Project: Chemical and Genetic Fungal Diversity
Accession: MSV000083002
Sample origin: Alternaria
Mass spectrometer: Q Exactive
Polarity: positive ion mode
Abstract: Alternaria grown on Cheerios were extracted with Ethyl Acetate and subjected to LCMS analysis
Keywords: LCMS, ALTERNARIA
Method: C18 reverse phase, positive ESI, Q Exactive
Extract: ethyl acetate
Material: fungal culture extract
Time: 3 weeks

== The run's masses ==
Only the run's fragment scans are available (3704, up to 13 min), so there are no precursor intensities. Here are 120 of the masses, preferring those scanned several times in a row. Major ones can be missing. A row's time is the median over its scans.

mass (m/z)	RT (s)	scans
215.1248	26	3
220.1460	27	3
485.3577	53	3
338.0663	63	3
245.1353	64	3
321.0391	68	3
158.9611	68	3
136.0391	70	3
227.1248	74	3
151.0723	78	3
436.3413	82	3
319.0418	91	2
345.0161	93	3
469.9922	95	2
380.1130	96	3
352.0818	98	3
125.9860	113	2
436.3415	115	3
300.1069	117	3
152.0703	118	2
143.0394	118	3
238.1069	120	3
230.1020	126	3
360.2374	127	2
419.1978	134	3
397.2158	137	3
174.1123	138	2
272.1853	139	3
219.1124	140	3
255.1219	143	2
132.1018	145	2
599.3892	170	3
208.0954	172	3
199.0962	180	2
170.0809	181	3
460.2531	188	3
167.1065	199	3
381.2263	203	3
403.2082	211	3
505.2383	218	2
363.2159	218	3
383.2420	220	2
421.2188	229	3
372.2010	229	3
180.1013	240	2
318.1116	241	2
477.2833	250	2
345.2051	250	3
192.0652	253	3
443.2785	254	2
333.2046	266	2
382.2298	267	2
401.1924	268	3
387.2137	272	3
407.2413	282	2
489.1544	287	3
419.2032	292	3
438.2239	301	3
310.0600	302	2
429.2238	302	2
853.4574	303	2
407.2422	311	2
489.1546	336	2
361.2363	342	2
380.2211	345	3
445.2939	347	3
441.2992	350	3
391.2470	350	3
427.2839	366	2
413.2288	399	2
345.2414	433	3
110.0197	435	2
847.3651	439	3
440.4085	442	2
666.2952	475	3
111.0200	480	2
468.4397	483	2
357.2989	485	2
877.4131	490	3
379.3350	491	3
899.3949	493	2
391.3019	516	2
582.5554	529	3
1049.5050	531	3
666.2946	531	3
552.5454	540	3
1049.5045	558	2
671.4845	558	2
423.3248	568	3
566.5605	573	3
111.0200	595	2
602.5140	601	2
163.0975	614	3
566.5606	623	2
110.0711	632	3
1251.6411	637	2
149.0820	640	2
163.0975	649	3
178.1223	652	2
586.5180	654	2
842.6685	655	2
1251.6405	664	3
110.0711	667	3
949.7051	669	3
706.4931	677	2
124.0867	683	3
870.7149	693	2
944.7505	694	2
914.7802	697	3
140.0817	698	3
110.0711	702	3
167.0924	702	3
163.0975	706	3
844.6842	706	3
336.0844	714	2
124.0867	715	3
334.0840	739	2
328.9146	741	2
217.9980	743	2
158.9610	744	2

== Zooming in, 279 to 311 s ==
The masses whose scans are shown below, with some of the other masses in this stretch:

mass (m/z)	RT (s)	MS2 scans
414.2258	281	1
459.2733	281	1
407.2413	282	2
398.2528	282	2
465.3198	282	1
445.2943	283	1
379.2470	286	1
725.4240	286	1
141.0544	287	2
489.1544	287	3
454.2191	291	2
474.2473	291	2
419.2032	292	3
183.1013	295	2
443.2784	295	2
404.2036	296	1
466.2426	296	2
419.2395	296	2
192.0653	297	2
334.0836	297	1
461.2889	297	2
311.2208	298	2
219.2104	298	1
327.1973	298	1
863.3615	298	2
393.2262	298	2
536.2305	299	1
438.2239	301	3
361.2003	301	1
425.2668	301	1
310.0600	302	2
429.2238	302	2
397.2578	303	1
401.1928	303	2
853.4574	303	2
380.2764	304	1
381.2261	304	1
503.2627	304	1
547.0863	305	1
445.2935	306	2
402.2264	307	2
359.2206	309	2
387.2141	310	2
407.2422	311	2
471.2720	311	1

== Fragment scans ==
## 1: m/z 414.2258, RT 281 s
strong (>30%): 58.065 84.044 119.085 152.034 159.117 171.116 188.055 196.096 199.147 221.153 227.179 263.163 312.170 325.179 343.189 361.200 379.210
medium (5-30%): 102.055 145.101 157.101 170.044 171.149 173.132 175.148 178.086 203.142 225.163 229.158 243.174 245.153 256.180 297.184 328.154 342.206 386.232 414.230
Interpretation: The ion is C24H32NO5+.

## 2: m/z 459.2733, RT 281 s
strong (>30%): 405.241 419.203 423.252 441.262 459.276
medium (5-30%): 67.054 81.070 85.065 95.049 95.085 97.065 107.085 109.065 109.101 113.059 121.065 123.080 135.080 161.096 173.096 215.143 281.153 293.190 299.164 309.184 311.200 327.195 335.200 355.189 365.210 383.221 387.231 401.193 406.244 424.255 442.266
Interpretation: Fragment formulas: 441.262 C27H37O5+, 423.252 C27H35O4+, 405.241 C27H33O3+, 327.195 C21H27O3+, 113.059 C6H9O2+, 85.065 C5H9O+. The ion is C27H39O6+. Likely class: Steroids and steroid derivatives.

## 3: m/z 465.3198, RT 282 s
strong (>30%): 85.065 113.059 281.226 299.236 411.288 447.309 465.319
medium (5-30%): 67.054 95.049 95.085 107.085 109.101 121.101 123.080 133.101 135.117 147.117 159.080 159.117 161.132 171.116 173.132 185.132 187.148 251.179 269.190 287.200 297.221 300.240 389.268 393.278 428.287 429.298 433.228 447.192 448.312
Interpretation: Assigned ions: 447.309 C27H43O5+, 299.236 C21H31O+. The ion is C27H45O6+. Likely class: Steroids and steroid derivatives.

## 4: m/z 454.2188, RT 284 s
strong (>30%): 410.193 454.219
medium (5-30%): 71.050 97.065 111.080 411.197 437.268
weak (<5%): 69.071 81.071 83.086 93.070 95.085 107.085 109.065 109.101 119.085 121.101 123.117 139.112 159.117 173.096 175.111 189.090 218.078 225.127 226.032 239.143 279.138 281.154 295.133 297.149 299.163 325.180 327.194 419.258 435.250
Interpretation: Fragment formulas: 410.193 C22H29NNaO5+, 71.050 C4H7O+. Likely formula C24H33NO6 ([M+Na]+, ion C24H33NNaO6+).

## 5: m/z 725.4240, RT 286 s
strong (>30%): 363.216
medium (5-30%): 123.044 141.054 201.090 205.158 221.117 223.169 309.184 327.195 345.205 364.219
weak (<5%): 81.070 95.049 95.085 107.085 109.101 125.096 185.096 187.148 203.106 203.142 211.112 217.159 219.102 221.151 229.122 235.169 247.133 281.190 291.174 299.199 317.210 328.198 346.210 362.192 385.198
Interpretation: Assigned ions: 363.216 C21H31O5+, 345.205 C21H29O4+. The ion is C42H61O10+.

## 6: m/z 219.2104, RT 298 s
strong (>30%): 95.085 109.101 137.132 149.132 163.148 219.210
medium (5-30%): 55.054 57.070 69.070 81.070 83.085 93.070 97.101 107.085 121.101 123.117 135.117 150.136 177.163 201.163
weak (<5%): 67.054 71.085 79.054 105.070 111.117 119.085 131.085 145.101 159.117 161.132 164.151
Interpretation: Assigned product ions: 163.148 C12H19+, 149.132 C11H17+, 109.101 C8H13+. The ion is C16H27+.

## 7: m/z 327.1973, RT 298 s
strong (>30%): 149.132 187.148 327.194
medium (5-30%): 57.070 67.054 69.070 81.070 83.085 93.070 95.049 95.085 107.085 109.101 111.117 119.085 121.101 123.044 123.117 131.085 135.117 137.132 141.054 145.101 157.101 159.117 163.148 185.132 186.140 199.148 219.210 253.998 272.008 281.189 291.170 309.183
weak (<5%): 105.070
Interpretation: Peaks explained: 187.148 C14H19+, 149.132 C11H17+, 109.101 C8H13+, 81.070 C6H9+. Ion formula probably C21H27O3+.

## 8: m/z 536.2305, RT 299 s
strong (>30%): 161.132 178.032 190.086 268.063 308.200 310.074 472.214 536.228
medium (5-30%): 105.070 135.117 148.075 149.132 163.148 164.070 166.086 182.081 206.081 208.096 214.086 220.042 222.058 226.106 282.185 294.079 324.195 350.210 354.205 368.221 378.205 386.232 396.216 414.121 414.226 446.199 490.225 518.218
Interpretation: Assigned ions: 308.200 C21H26NO+, 268.063 C12H14NO4S+, 190.086 C11H12NO2+, 161.132 C12H17+. Ion formula probably C27H38NO8S+.

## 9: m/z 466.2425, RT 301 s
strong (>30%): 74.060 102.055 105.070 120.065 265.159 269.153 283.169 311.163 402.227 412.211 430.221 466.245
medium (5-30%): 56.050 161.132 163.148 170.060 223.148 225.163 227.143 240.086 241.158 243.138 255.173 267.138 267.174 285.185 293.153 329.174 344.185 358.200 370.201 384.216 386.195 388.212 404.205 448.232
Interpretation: Peaks explained: 120.065 C4H10NO3+, 102.055 C4H8NO2+. Likely formula C24H35NO8 ([M+H]+, ion C24H36NO8+).

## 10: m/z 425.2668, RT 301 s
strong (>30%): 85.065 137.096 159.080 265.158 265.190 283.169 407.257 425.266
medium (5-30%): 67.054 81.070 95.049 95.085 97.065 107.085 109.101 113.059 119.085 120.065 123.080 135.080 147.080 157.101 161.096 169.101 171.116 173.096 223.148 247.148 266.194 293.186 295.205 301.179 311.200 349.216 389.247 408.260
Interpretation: Fragment formulas: 407.257 C27H35O3+, 265.158 C19H21O+. The ion is C27H37O4+.

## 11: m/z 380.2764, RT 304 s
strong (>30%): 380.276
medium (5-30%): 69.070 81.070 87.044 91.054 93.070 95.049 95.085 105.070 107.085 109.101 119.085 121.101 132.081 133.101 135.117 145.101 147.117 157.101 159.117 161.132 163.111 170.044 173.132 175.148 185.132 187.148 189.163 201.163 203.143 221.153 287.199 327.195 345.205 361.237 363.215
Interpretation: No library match. Formula: undetermined. Low-mass fragments fit 170.044 C7H8NO4+, 132.081 C9H10N+, 119.085 C9H11+, 109.101 C8H13+, 95.085 C7H11+.

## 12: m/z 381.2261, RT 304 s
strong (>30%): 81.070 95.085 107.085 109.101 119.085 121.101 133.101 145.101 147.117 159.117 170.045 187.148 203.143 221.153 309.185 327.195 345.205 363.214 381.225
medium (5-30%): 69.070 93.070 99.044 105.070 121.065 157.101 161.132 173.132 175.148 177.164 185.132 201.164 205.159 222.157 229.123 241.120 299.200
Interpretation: Peaks explained: 345.205 C21H29O4+, 327.195 C21H27O3+, 221.153 C14H21O2+, 119.085 C9H11+, 109.101 C8H13+, 95.085 C7H11+. Likely formula C21H32O6 ([M+H]+, ion C21H33O6+).

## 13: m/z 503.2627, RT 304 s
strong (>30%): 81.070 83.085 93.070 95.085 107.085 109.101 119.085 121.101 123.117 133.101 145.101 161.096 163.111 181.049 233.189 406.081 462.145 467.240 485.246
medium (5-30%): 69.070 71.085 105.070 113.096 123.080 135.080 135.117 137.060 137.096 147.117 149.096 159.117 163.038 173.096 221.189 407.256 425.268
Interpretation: Assigned product ions: 233.189 C16H25O+, 181.049 C9H9O4+, 123.117 C9H15+, 107.085 C8H11+, 95.085 C7H11+, 81.070 C6H9+. Ion formula probably C28H39O8+.

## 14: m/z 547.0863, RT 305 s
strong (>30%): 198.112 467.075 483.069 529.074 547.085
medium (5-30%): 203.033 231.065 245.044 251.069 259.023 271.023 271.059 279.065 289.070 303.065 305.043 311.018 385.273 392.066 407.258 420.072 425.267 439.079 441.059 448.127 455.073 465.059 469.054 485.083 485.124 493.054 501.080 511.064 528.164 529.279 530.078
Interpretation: Fragment formulas: 529.074 C28H17O11+, 467.075 C27H15O8+. Likely formula C28H18O12 ([M+H]+, ion C28H19O12+).

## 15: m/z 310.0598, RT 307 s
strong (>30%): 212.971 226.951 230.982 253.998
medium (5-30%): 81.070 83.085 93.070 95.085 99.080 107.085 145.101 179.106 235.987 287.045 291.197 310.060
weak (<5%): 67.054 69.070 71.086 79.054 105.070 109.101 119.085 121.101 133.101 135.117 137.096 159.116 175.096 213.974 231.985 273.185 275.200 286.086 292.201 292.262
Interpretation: Reads as inorganic or metal-containing ion.

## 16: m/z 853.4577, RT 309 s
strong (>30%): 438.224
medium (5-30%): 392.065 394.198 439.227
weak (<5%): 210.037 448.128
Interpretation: Ion formula probably C48H66N2NaO10+. This ion alone may not settle the call.

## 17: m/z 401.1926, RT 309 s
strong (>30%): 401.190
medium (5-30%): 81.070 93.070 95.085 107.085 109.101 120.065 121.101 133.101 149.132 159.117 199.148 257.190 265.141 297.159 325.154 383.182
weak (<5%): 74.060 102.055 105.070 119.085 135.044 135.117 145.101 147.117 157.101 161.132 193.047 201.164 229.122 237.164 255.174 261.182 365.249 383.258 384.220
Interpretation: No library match. Formula: undetermined. Precursor loses H2O to 383.182. Low-mass fragments fit 149.132 C11H17+, 107.085 C8H11+, 95.085 C7H11+, 93.070 C7H9+, 81.070 C6H9+.

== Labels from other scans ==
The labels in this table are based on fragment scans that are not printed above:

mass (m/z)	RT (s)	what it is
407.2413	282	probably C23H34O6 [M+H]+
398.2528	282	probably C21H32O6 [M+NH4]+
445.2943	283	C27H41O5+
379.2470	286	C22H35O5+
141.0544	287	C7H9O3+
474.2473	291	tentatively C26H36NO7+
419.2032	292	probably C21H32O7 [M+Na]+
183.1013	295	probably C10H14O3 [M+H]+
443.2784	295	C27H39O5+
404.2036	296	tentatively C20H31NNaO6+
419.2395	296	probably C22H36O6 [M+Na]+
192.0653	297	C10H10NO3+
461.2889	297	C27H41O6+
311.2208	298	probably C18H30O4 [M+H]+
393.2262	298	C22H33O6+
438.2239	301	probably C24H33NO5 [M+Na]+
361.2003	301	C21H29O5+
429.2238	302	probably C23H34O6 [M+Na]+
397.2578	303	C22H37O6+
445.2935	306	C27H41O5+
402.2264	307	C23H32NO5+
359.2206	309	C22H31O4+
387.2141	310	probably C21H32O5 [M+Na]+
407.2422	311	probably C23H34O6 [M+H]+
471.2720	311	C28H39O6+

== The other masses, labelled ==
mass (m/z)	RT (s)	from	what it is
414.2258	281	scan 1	C24H32NO5+
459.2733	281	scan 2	C27H39O6+
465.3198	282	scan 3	C27H45O6+
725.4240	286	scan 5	C42H61O10+
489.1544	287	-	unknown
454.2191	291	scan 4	probably C24H33NO6 [M+Na]+
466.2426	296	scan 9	probably C24H35NO8 [M+H]+
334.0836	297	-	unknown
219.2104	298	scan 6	C16H27+
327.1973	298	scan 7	tentatively C21H27O3+
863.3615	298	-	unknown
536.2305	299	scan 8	tentatively C27H38NO8S+
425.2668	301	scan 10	C27H37O4+
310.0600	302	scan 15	probably an inorganic or metal-containing ion
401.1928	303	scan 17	unknown
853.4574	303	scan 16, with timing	probably [2M+Na]+ of the molecule that gives 438.2239 (C24H33NO5)
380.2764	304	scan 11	unknown
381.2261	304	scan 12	probably C21H32O6 [M+H]+
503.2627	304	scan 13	tentatively C28H39O8+
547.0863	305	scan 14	probably C28H18O12 [M+H]+

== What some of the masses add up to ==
- At 301 s, 2 masses probably come from one molecule, C24H33NO5: 438.2239 [M+Na]+ and 853.4574 [2M+Na]+.